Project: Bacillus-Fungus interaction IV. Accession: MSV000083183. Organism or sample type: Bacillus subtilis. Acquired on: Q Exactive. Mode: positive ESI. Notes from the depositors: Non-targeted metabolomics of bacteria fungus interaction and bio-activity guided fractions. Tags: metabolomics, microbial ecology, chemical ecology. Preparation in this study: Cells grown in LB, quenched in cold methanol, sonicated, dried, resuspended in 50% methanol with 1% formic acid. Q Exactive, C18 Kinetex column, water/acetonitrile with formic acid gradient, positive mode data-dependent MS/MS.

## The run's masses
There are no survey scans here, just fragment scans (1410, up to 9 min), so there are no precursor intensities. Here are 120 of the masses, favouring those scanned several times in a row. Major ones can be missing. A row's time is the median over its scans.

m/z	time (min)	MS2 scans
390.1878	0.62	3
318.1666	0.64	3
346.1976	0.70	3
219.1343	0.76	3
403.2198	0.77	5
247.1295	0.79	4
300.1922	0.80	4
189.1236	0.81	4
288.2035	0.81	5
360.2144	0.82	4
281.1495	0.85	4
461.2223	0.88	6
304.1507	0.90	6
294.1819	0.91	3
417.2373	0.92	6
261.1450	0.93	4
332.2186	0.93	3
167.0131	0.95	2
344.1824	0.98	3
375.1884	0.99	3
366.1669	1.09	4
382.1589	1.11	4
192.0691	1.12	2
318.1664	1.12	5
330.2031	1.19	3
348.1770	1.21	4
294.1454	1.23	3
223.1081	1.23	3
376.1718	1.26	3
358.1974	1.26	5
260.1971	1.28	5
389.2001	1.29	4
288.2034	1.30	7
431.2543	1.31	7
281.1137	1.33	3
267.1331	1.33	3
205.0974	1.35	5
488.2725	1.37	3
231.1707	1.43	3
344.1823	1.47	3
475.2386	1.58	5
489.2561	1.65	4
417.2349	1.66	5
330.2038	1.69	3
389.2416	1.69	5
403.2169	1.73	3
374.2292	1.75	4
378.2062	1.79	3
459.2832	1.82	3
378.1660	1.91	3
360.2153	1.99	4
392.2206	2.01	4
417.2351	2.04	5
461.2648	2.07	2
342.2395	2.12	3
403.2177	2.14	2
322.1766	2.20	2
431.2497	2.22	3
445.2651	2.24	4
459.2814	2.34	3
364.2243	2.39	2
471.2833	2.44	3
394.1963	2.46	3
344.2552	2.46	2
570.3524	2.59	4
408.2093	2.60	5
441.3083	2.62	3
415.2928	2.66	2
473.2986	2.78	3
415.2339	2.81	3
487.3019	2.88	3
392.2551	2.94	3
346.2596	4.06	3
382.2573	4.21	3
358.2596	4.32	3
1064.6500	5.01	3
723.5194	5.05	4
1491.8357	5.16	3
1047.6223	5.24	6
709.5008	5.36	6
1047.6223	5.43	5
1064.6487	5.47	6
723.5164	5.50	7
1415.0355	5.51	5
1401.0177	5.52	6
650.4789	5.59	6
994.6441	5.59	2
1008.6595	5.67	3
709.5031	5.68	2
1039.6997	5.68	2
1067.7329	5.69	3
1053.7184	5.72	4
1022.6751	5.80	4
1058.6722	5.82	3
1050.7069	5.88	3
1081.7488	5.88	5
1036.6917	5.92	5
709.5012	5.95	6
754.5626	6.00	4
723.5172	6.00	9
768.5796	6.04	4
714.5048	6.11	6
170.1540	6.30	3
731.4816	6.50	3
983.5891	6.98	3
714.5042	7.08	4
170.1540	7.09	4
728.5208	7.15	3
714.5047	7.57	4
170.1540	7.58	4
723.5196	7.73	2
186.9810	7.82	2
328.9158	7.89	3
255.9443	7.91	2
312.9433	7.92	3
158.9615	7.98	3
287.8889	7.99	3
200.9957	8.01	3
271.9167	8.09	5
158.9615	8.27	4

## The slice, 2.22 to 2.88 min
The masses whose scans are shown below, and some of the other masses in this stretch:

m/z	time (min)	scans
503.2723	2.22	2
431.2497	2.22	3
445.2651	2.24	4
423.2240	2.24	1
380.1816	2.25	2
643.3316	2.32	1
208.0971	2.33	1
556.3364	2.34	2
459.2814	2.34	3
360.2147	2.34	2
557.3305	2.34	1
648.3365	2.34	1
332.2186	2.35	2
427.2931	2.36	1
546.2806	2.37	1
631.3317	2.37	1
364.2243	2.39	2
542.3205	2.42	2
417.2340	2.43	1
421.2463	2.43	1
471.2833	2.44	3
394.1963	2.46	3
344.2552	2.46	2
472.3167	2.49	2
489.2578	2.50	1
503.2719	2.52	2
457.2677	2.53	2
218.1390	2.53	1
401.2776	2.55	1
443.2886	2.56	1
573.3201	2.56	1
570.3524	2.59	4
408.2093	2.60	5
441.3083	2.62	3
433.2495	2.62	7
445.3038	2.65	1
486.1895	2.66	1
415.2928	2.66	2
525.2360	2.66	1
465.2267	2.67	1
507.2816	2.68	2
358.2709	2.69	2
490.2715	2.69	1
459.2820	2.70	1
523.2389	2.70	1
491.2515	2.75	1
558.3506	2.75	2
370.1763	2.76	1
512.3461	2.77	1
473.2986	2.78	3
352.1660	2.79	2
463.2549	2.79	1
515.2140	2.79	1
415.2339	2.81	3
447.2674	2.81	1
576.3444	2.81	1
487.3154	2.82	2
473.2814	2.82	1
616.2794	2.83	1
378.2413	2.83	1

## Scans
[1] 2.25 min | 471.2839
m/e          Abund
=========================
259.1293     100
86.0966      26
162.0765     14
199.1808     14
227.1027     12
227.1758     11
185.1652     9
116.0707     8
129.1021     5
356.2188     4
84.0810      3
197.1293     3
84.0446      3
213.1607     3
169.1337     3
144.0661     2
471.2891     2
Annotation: Tentative composition C22H39N4O7+.
Annotated peaks:
m/z 86.0966 C5H12N+
m/z 116.0707 C5H10NO2+
m/z 129.1021 C6H13N2O+
m/z 162.0765 C6H12NO4+
m/z 185.1652 C10H21N2O+
m/z 199.1808 C11H23N2O+
m/z 227.1027 C10H15N2O4+
m/z 227.1758 C12H23N2O2+
m/z 259.1293 C11H19N2O5+

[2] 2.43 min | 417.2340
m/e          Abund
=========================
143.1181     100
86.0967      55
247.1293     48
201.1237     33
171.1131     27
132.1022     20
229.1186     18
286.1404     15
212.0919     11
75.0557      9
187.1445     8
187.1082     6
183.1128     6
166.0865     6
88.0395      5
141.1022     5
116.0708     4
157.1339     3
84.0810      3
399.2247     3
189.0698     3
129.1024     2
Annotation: C18H33N4O7+; most likely C18H32N4O7 as [M+H]+. No structure assigned. Likely class: Polypeptides.
Annotated peaks:
m/z 75.0557 C2H7N2O+
m/z 86.0967 C5H12N+
m/z 88.0395 C3H6NO2+
m/z 132.1022 C6H14NO2+
m/z 141.1022 C7H13N2O+
m/z 143.1181 C7H15N2O+
m/z 166.0865 C9H12NO2+
m/z 171.1131 C8H15N2O2+
m/z 183.1128 C9H15N2O2+
m/z 187.1082 C8H15N2O3+
m/z 187.1445 C9H19N2O2+
m/z 201.1237 C9H17N2O3+
m/z 212.0919 C10H14NO4+
m/z 229.1186 C10H17N2O4+
m/z 247.1293 C10H19N2O5+
m/z 286.1404 C12H20N3O5+

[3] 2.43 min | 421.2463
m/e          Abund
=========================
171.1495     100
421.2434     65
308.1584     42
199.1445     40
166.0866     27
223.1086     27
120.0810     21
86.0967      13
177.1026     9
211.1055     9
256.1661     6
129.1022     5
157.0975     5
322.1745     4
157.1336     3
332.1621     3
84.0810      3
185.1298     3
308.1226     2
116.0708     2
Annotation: C21H33N4O5+; most likely C21H32N4O5 as [M+H]+. No structure assigned.
Structure candidates for C21H32N4O5 [M+H]+, most likely first:
CC(C)C(N)C(=O)NC(C(=O)NCC(=O)NC(Cc1ccccc1)C(=O)O)C(C)C (in silico) 0.12
none of these 0.88
Annotated peaks:
m/z 86.0967 C5H12N+
m/z 120.0810 C8H10N+
m/z 129.1022 C6H13N2O+
m/z 157.0975 C7H13N2O2+
m/z 166.0866 C9H12NO2+
m/z 171.1495 C9H19N2O+
m/z 177.1026 C10H13N2O+
m/z 199.1445 C10H19N2O2+
m/z 223.1086 C11H15N2O3+
m/z 256.1661 C12H22N3O3+
m/z 421.2434 precursor

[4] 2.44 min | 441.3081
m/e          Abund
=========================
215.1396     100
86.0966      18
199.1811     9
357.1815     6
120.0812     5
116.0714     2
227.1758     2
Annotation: C22H41N4O5+; most likely C22H40N4O5 as [M+H]+. No structure assigned. Likely class: Polypeptides.
Structure candidates for C22H40N4O5 [M+H]+, most likely first:
CC(C)CC(N)C(=O)NC(CC(C)C)C(=O)N1CCCC1C(=O)NC(C(=O)O)C(C)C (in silico) 0.05
CCC(C)C(NC(=O)C(N)CC(C)C)C(=O)N1CCCC1C(=O)NC(C(=O)O)C(C)C (in silico) 0.03
CCC(C)C(N)C(=O)NC(CC(C)C)C(=O)N1CCCC1C(=O)NC(C(=O)O)C(C)C (in silico) 0.03
none of these 0.89
Annotated peaks:
m/z 86.0966 C5H12N+
m/z 120.0812 C8H10N+
m/z 199.1811 C11H23N2O+
m/z 215.1396 C10H19N2O3+

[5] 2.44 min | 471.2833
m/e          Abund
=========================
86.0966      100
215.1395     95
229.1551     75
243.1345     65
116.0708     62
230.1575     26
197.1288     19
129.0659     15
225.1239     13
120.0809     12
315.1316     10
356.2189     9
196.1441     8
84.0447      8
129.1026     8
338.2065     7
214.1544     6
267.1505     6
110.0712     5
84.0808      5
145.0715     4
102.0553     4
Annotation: C22H39N4O7+; most likely C22H38N4O7 as [M+H]+. No structure assigned.
Annotated peaks:
m/z 84.0447 C4H6NO+
m/z 84.0808 C5H10N+
m/z 86.0966 C5H12N+
m/z 102.0553 C4H8NO2+
m/z 110.0712 C5H8N3+
m/z 116.0708 C5H10NO2+
m/z 120.0809 C8H10N+
m/z 129.0659 C5H9N2O2+
m/z 129.1026 C6H13N2O+
m/z 145.0715 C4H9N4O2+
m/z 196.1441 C10H18N3O+
m/z 197.1288 C10H17N2O2+
m/z 214.1544 C10H20N3O2+
m/z 215.1395 C10H19N2O3+
m/z 225.1239 C11H17N2O3+
m/z 229.1551 C11H21N2O3+
m/z 243.1345 C11H19N2O4+
m/z 338.2065 C17H28N3O4+
m/z 356.2189 C17H30N3O5+

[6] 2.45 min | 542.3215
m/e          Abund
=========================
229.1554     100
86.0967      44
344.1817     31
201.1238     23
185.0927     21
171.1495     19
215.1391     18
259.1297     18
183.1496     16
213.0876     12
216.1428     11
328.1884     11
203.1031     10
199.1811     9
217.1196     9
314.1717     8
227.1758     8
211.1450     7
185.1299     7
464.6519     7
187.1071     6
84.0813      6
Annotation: C25H44N5O8+; most likely C25H43N5O8 as [M+H]+. No structure assigned. A better scan would help confirm this.
Annotated peaks:
m/z 84.0813 C5H10N+
m/z 86.0967 C5H12N+
m/z 171.1495 C9H19N2O+
m/z 183.1496 C10H19N2O+
m/z 185.0927 C8H13N2O3+
m/z 187.1071 C8H15N2O3+
m/z 199.1811 C11H23N2O+
m/z 201.1238 C9H17N2O3+
m/z 203.1031 C8H15N2O4+
m/z 211.1450 C11H19N2O2+
m/z 213.0876 C9H13N2O4+
m/z 215.1391 C10H19N2O3+
m/z 217.1196 C9H17N2O4+
m/z 227.1758 C12H23N2O2+
m/z 229.1554 C11H21N2O3+
m/z 259.1297 C11H19N2O5+
m/z 314.1717 C14H24N3O5+
m/z 344.1817 C15H26N3O6+

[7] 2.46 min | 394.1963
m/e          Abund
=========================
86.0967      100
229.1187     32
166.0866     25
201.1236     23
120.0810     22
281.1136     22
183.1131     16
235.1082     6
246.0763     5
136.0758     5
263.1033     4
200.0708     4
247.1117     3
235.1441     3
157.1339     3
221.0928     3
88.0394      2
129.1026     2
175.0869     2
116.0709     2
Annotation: C19H28N3O6+; most likely C19H27N3O6 as [M+H]+. No structure assigned.
Annotated peaks:
m/z 86.0967 C5H12N+
m/z 120.0810 C8H10N+
m/z 136.0758 C8H10NO+
m/z 166.0866 C9H12NO2+
m/z 183.1131 C9H15N2O2+
m/z 201.1236 C9H17N2O3+
m/z 229.1187 C10H17N2O4+
m/z 235.1082 C12H15N2O3+
m/z 246.0763 C13H12NO4+
m/z 263.1033 C13H15N2O4+
m/z 281.1136 C13H17N2O5+

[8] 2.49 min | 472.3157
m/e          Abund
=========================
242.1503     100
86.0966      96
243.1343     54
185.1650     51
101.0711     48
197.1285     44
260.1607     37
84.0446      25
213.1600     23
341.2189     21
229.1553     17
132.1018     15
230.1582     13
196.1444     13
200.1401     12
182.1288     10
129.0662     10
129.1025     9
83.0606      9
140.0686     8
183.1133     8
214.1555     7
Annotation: Low-mass fragments fit 129.1025 C6H13N2O+, 129.0662 C5H9N2O2+, 101.0711 C4H9N2O+, 86.0966 C5H12N+, 84.0446 C4H6NO+, 83.0606 C4H7N2+. Commonly read as 86.0966 (leucine or isoleucine immonium), 84.0446 (glutamate or glutamine fragment), though other structures fit. Tentative formulas, best first: C27H42N3O4+, score 0.15. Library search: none.

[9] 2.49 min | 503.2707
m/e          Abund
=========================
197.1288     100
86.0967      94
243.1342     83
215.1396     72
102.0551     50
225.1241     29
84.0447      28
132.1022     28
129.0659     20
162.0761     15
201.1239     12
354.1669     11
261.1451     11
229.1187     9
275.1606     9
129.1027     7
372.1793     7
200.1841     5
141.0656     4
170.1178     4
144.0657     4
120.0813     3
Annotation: Tentatively CC(C)CC(N)C(=O)NC(CCC(=O)O)C(=O)NC(CCC(=O)O)C(=O)NC(CC(C)C)C(=O)O or a related isomer (C22H38N4O9, [M+H]+).
Structure candidates for C22H38N4O9 [M+H]+, most likely first:
CC(C)CC(N)C(=O)NC(CCC(=O)O)C(=O)NC(CCC(=O)O)C(=O)NC(CC(C)C)C(=O)O 0.34
none of these 0.66
Annotated peaks:
m/z 84.0447 C4H6NO+
m/z 86.0967 C5H12N+
m/z 102.0551 C4H8NO2+
m/z 129.0659 C5H9N2O2+
m/z 129.1027 C6H13N2O+
m/z 132.1022 C6H14NO2+
m/z 141.0656 C6H9N2O2+
m/z 162.0761 C6H12NO4+
m/z 170.1178 C9H16NO2+
m/z 197.1288 C10H17N2O2+
m/z 201.1239 C9H17N2O3+
m/z 215.1396 C10H19N2O3+
m/z 225.1241 C11H17N2O3+
m/z 229.1187 C10H17N2O4+
m/z 243.1342 C11H19N2O4+
m/z 261.1451 C11H21N2O5+
m/z 275.1606 C12H23N2O5+
m/z 354.1669 C16H24N3O6+

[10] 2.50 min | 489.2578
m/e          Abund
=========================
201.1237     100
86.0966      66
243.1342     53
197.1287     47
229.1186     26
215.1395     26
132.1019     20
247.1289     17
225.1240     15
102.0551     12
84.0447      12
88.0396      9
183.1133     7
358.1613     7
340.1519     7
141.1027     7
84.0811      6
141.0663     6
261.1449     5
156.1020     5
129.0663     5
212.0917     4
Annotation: C21H37N4O9+; most likely C21H36N4O9 as [M+H]+. No structure assigned.
Annotated peaks:
m/z 84.0447 C4H6NO+
m/z 84.0811 C5H10N+
m/z 86.0966 C5H12N+
m/z 88.0396 C3H6NO2+
m/z 102.0551 C4H8NO2+
m/z 129.0663 C5H9N2O2+
m/z 132.1019 C6H14NO2+
m/z 141.0663 C6H9N2O2+
m/z 141.1027 C7H13N2O+
m/z 156.1020 C8H14NO2+
m/z 183.1133 C9H15N2O2+
m/z 197.1287 C10H17N2O2+
m/z 201.1237 C9H17N2O3+
m/z 212.0917 C10H14NO4+
m/z 215.1395 C10H19N2O3+
m/z 225.1240 C11H17N2O3+
m/z 229.1186 C10H17N2O4+
m/z 243.1342 C11H19N2O4+
m/z 247.1289 C10H19N2O5+
m/z 261.1449 C11H21N2O5+
m/z 358.1613 C15H24N3O7+

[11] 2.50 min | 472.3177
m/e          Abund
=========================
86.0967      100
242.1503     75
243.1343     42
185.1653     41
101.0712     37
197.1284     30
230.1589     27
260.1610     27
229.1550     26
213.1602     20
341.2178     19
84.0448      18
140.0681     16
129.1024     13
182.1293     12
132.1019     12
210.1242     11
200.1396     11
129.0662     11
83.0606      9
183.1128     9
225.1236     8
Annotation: Tentative formulas, best first: C27H42N3O4+, score 0.65. Top candidate: [M+H]+ of C27H41N3O4. Assuming C27H42N3O4+: fragments: 260.1610 C11H22N3O4+, 243.1343 C11H19N2O4+, 242.1503 C11H20N3O3+, 229.1550 C11H21N2O3+, 225.1236 C11H17N2O3+, 213.1602 C11H21N2O2+, 210.1242 C10H16N3O2+, 200.1396 C9H18N3O2+, 197.1284 C10H17N2O2+, 185.1653 C10H21N2O+, 183.1128 C9H15N2O2+, 182.1293 C9H16N3O+, 132.1019 C6H14NO2+, 129.1024 C6H13N2O+, 129.0662 C5H9N2O2+, 101.0712 C4H9N2O+, 86.0967 C5H12N+, 84.0448 C4H6NO+, 83.0606 C4H7N2+. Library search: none.

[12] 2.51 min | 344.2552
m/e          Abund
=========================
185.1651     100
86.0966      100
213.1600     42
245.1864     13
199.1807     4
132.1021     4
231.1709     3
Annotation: Tentatively Val-Leu-Ile, CCC(C)C(NC(=O)C(CC(C)C)NC(=O)C(N)C(C)C)C(=O)O or a related isomer (C17H33N3O4, [M+H]+). Likely class: Polypeptides.
Annotated peaks:
m/z 86.0966 C5H12N+
m/z 185.1651 C10H21N2O+
m/z 199.1807 C11H23N2O+
m/z 213.1600 C11H21N2O2+
m/z 245.1864 C12H25N2O3+ (loss of C5H9NO)

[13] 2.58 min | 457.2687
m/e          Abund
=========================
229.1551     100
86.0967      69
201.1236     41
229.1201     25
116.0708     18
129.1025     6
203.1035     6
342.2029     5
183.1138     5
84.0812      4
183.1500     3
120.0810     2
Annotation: C21H37N4O7+; most likely C21H36N4O7 as [M+H]+. No structure assigned.
Annotated peaks:
m/z 86.0967 C5H12N+
m/z 116.0708 C5H10NO2+
m/z 129.1025 C6H13N2O+
m/z 183.1138 C9H15N2O2+
m/z 201.1236 C9H17N2O3+
m/z 203.1035 C8H15N2O4+
m/z 229.1201 C13H15N3O+•
m/z 229.1551 C11H21N2O3+
m/z 342.2029 C16H28N3O5+

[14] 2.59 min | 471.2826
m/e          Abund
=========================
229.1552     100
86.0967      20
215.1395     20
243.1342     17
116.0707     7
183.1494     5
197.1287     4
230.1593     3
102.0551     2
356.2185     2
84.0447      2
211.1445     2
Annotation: Composition C22H39N4O7+; not identified further.
Annotated peaks:
m/z 86.0967 C5H12N+
m/z 116.0707 C5H10NO2+
m/z 183.1494 C10H19N2O+
m/z 197.1287 C10H17N2O2+
m/z 215.1395 C10H19N2O3+
m/z 229.1552 C11H21N2O3+
m/z 243.1342 C11H19N2O4+

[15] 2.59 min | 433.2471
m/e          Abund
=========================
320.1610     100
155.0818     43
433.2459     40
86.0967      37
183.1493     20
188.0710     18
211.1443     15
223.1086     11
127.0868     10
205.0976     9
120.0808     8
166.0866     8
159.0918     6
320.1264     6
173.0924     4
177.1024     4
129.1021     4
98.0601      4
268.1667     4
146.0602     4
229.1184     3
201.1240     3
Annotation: C22H33N4O5+; most likely C22H32N4O5 as [M+H]+. No structure assigned.
Annotated peaks:
m/z 86.0967 C5H12N+
m/z 120.0808 C8H10N+
m/z 127.0868 C6H11N2O+
m/z 155.0818 C7H11N2O2+
m/z 159.0918 C10H11N2+
m/z 166.0866 C9H12NO2+
m/z 173.0924 C7H13N2O3+
m/z 183.1493 C10H19N2O+
m/z 188.0710 C11H10NO2+
m/z 205.0976 C11H13N2O2+
m/z 211.1443 C11H19N2O2+
m/z 223.1086 C11H15N2O3+
m/z 320.1610 C16H22N3O4+
m/z 433.2459 precursor

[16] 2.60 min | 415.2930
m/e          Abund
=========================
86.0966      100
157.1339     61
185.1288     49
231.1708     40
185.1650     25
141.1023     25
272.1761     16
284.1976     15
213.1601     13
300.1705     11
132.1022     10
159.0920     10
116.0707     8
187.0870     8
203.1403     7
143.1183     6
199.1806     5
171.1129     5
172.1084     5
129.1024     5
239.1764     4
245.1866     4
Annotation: C20H39N4O5+; most likely C20H38N4O5 as [M+H]+. No structure assigned.
Annotated peaks:
m/z 86.0966 C5H12N+
m/z 116.0707 C5H10NO2+
m/z 129.1024 C6H13N2O+
m/z 132.1022 C6H14NO2+
m/z 141.1023 C7H13N2O+
m/z 143.1183 C7H15N2O+
m/z 157.1339 C8H17N2O+
m/z 159.0920 C10H11N2+
m/z 171.1129 C8H15N2O2+
m/z 172.1084 C7H14N3O2+
m/z 185.1288 C9H17N2O2+
m/z 185.1650 C10H21N2O+
m/z 187.0870 C11H11N2O+
m/z 199.1806 C11H23N2O+
m/z 203.1403 C9H19N2O3+
m/z 213.1601 C11H21N2O2+
m/z 231.1708 C11H23N2O3+
m/z 239.1764 C13H23N2O2+
m/z 245.1866 C12H25N2O3+
m/z 284.1976 C14H26N3O3+

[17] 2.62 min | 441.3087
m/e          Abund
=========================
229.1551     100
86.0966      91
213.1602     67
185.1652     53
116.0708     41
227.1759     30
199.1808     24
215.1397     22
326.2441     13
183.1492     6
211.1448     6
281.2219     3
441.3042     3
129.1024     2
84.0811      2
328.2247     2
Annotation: C22H41N4O5+; most likely C22H40N4O5 as [M+H]+. No structure assigned.
Annotated peaks:
m/z 86.0966 C5H12N+
m/z 116.0708 C5H10NO2+
m/z 183.1492 C10H19N2O+
m/z 185.1652 C10H21N2O+
m/z 199.1808 C11H23N2O+
m/z 211.1448 C11H19N2O2+
m/z 213.1602 C11H21N2O2+
m/z 215.1397 C10H19N2O3+
m/z 227.1759 C12H23N2O2+
m/z 229.1551 C11H21N2O3+
m/z 326.2441 C17H32N3O3+
m/z 441.3042 precursor

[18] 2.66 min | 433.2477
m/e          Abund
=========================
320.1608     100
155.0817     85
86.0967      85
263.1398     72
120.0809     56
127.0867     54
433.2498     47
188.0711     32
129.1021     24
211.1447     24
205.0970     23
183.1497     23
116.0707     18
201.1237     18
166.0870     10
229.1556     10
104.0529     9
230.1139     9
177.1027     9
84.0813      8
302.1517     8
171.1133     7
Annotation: C22H33N4O5+; most likely C22H32N4O5 as [M+H]+. No structure assigned. Likely class: Polypeptides.
Annotated peaks:
m/z 84.0813 C5H10N+
m/z 86.0967 C5H12N+
m/z 116.0707 C5H10NO2+
m/z 120.0809 C8H10N+
m/z 127.0867 C6H11N2O+
m/z 129.1021 C6H13N2O+
m/z 155.0817 C7H11N2O2+
m/z 166.0870 C9H12NO2+
m/z 171.1133 C8H15N2O2+
m/z 177.1027 C10H13N2O+
m/z 183.1497 C10H19N2O+
m/z 188.0711 C11H10NO2+
m/z 201.1237 C9H17N2O3+
m/z 205.0970 C11H13N2O2+
m/z 211.1447 C11H19N2O2+
m/z 229.1556 C11H21N2O3+
m/z 230.1139 C9H16N3O4+
m/z 263.1398 C14H19N2O3+
m/z 320.1608 C16H22N3O4+
m/z 433.2498 precursor

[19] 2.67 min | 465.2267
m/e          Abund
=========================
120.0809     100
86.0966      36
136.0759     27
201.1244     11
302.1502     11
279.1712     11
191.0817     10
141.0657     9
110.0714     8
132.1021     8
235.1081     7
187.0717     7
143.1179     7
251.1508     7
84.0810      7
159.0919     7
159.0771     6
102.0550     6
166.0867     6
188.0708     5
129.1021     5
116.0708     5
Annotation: Low-mass fragments fit 159.0919 C10H11N2+, 141.0657 C6H9N2O2+, 136.0759 C8H10NO+, 132.1021 C6H14NO2+, 120.0809 C8H10N+, 116.0708 C5H10NO2+, 110.0714 C5H8N3+, 102.0550 C4H8NO2+, 86.0966 C5H12N+, 84.0810 C5H10N+. Commonly read as 136.0759 (tyrosine immonium), 120.0809 (phenylalanine immonium), 86.0966 (leucine or isoleucine immonium), though other structures fit. Tentative formulas, best first: C20H37N2O8S+, score 0.10. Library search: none.

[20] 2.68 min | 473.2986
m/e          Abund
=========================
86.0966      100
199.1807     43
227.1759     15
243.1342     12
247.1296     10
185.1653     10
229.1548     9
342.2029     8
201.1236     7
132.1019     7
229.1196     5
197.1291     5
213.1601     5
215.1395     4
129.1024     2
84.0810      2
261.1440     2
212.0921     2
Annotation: C22H41N4O7+; most likely C22H40N4O7 as [M+H]+. No structure assigned.
Annotated peaks:
m/z 86.0966 C5H12N+
m/z 132.1019 C6H14NO2+
m/z 185.1653 C10H21N2O+
m/z 197.1291 C10H17N2O2+
m/z 199.1807 C11H23N2O+
m/z 201.1236 C9H17N2O3+
m/z 213.1601 C11H21N2O2+
m/z 215.1395 C10H19N2O3+
m/z 227.1759 C12H23N2O2+
m/z 229.1196 C10H17N2O4+
m/z 229.1548 C11H21N2O3+
m/z 243.1342 C11H19N2O4+
m/z 247.1296 C10H19N2O5+
m/z 342.2029 C16H28N3O5+

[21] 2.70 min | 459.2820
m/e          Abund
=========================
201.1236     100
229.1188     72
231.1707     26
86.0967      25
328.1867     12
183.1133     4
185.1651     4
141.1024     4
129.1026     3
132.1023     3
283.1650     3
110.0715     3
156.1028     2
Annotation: C21H39N4O7+; most likely C21H38N4O7 as [M+H]+. No structure assigned.
Annotated peaks:
m/z 86.0967 C5H12N+
m/z 183.1133 C9H15N2O2+
m/z 201.1236 C9H17N2O3+
m/z 229.1188 C10H17N2O4+
m/z 231.1707 C11H23N2O3+
m/z 328.1867 C15H26N3O5+

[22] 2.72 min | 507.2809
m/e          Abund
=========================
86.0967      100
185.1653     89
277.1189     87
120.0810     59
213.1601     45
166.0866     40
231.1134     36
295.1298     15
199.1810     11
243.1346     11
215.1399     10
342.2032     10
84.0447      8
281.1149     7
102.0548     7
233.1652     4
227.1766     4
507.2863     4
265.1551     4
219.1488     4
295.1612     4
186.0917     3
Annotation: C25H39N4O7+; most likely C25H38N4O7 as [M+H]+. No structure assigned.
Annotated peaks:
m/z 84.0447 C4H6NO+
m/z 86.0967 C5H12N+
m/z 102.0548 C4H8NO2+
m/z 120.0810 C8H10N+
m/z 166.0866 C9H12NO2+
m/z 185.1653 C10H21N2O+
m/z 199.1810 C11H23N2O+
m/z 213.1601 C11H21N2O2+
m/z 215.1399 C10H19N2O3+
m/z 231.1134 C13H15N2O2+
m/z 233.1652 C14H21N2O+
m/z 243.1346 C11H19N2O4+
m/z 277.1189 C14H17N2O4+
m/z 281.1149 C13H17N2O5+
m/z 295.1298 C14H19N2O5+
m/z 342.2032 C16H28N3O5+
m/z 507.2863 precursor

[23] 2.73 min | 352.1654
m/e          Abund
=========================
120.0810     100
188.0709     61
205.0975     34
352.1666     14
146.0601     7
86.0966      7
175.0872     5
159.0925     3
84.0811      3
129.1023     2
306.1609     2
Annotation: [M+H]+ of H-phe-trp-oh (C20H21N3O3); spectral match. NC(Cc1ccccc1)C(=O)NC(Cc1c[nH]c2ccccc12)C(=O)O.
Annotated peaks:
m/z 120.0810 C8H10N+ phenylalanine immonium
m/z 146.0601 C9H8NO+
m/z 159.0925 C10H11N2+ tryptophan immonium
m/z 175.0872 C10H11N2O+
m/z 188.0709 C11H10NO2+ from *C(Cc1c[nH]c2ccccc12)C(=O)O
m/z 205.0975 C11H13N2O2+ from *NC(Cc1c[nH]c2ccccc12)C(=O)O
m/z 306.1609 C19H20N3O+ (loss of CH2O2)
m/z 352.1666 precursor

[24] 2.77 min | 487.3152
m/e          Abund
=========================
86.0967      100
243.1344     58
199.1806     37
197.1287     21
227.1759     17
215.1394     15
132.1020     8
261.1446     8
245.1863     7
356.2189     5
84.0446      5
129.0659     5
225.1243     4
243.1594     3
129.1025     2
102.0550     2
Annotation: C23H43N4O7+; most likely C23H42N4O7 as [M+H]+. No structure assigned.
Annotated peaks:
m/z 84.0446 C4H6NO+
m/z 86.0967 C5H12N+
m/z 129.0659 C5H9N2O2+
m/z 132.1020 C6H14NO2+
m/z 197.1287 C10H17N2O2+
m/z 199.1806 C11H23N2O+
m/z 215.1394 C10H19N2O3+
m/z 227.1759 C12H23N2O2+
m/z 243.1344 C11H19N2O4+
m/z 245.1863 C12H25N2O3+
m/z 261.1446 C11H21N2O5+
m/z 356.2189 C17H30N3O5+

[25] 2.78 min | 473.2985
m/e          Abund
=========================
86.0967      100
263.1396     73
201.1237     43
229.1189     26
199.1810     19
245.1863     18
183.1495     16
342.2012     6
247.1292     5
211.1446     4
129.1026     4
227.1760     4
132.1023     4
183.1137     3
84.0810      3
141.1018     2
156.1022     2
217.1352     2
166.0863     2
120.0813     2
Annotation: C22H41N4O7+; most likely C22H40N4O7 as [M+H]+. No structure assigned.
Annotated peaks:
m/z 86.0967 C5H12N+
m/z 129.1026 C6H13N2O+
m/z 183.1495 C10H19N2O+
m/z 199.1810 C11H23N2O+
m/z 201.1237 C9H17N2O3+
m/z 211.1446 C11H19N2O2+
m/z 227.1760 C12H23N2O2+
m/z 229.1189 C10H17N2O4+
m/z 245.1863 C12H25N2O3+
m/z 247.1292 C10H19N2O5+
m/z 342.2012 C16H28N3O5+

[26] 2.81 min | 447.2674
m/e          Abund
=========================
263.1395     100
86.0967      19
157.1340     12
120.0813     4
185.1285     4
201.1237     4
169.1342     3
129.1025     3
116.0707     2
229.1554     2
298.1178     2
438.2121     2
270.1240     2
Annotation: Tentative formulas, best first: C25H39N2O3S+, score 0.57. Top candidate: [M+H]+ of C25H38N2O3S. Assuming C25H39N2O3S+: fragments: 263.1395 C14H19N2O3+, 157.1340 C8H17N2O+, 120.0813 C8H10N+, 86.0967 C5H12N+. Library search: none.

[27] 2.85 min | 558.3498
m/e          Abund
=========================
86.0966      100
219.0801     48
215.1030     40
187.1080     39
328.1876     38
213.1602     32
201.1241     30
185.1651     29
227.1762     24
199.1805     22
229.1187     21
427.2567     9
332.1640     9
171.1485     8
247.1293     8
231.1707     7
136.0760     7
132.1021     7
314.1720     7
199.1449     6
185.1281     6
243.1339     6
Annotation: C26H48N5O8+; most likely C26H47N5O8 as [M+H]+. No structure assigned.
Annotated peaks:
m/z 86.0966 C5H12N+
m/z 132.1021 C6H14NO2+
m/z 136.0760 C8H10NO+
m/z 185.1281 C9H17N2O2+
m/z 185.1651 C10H21N2O+
m/z 187.1080 C8H15N2O3+
m/z 199.1449 C10H19N2O2+
m/z 199.1805 C11H23N2O+
m/z 201.1241 C9H17N2O3+
m/z 213.1602 C11H21N2O2+
m/z 215.1030 C9H15N2O4+
m/z 219.0801 C16H11O+
m/z 227.1762 C12H23N2O2+
m/z 229.1187 C10H17N2O4+
m/z 231.1707 C11H23N2O3+
m/z 243.1339 C11H19N2O4+
m/z 247.1293 C10H19N2O5+
m/z 314.1720 C14H24N3O5+
m/z 328.1876 C15H26N3O5+
m/z 427.2567 C20H35N4O6+

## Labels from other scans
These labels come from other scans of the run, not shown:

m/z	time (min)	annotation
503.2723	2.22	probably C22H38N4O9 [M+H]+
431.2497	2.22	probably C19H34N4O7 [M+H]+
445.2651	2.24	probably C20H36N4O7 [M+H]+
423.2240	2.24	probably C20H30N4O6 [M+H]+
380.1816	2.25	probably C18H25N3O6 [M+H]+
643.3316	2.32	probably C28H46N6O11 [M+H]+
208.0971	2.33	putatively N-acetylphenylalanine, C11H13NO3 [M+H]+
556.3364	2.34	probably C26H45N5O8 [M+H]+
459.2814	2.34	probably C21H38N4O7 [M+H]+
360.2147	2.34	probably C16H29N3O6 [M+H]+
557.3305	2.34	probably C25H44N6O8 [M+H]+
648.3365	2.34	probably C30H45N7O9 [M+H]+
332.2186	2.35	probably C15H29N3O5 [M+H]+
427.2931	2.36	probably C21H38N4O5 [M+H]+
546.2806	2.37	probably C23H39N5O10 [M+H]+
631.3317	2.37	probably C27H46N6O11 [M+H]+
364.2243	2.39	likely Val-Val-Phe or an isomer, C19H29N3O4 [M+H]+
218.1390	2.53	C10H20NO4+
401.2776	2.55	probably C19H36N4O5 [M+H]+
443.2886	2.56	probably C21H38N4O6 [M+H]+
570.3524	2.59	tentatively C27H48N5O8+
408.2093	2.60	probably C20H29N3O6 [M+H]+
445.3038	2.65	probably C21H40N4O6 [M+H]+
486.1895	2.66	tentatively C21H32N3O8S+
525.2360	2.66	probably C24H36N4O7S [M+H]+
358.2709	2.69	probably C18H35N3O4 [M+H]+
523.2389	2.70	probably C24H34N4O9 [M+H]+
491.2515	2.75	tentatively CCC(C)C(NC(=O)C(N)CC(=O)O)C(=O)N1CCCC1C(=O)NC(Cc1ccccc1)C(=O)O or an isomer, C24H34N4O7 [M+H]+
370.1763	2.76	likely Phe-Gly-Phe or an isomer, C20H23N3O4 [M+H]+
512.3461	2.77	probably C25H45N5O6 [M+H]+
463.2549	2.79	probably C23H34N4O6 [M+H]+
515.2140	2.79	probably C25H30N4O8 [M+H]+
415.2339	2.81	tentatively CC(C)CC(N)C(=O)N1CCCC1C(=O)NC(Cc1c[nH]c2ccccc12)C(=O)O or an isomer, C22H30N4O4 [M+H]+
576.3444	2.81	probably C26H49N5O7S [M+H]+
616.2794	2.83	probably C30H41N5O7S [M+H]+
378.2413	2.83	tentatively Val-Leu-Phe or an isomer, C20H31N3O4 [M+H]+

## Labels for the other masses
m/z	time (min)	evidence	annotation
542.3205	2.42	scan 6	probably C25H43N5O8 [M+H]+
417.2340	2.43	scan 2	probably C18H32N4O7 [M+H]+
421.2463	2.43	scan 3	probably C21H32N4O5 [M+H]+
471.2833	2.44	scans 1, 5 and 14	probably C22H38N4O7 [M+H]+
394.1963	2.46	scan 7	probably C19H27N3O6 [M+H]+
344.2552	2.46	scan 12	tentatively Val-Leu-Ile or an isomer, C17H33N3O4 [M+H]+
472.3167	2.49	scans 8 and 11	unknown
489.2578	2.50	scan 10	probably C21H36N4O9 [M+H]+
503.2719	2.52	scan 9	tentatively CC(C)CC(N)C(=O)NC(CCC(=O)O)C(=O)NC(CCC(=O)O)C(=O)NC(CC(C)C)C(=O)O or an isomer, C22H38N4O9 [M+H]+
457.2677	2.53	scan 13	probably C21H36N4O7 [M+H]+
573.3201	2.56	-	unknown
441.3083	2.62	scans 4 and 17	probably C22H40N4O5 [M+H]+
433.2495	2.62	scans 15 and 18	probably C22H32N4O5 [M+H]+
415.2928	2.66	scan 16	probably C20H38N4O5 [M+H]+
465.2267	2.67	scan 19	unknown
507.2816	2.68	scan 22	probably C25H38N4O7 [M+H]+
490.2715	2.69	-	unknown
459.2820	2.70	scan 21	probably C21H38N4O7 [M+H]+
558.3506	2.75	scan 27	probably C26H47N5O8 [M+H]+
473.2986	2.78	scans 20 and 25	probably C22H40N4O7 [M+H]+
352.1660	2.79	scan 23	putatively H-phe-trp-oh, C20H21N3O3 [M+H]+
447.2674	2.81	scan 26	unknown
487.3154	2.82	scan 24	probably C23H42N4O7 [M+H]+
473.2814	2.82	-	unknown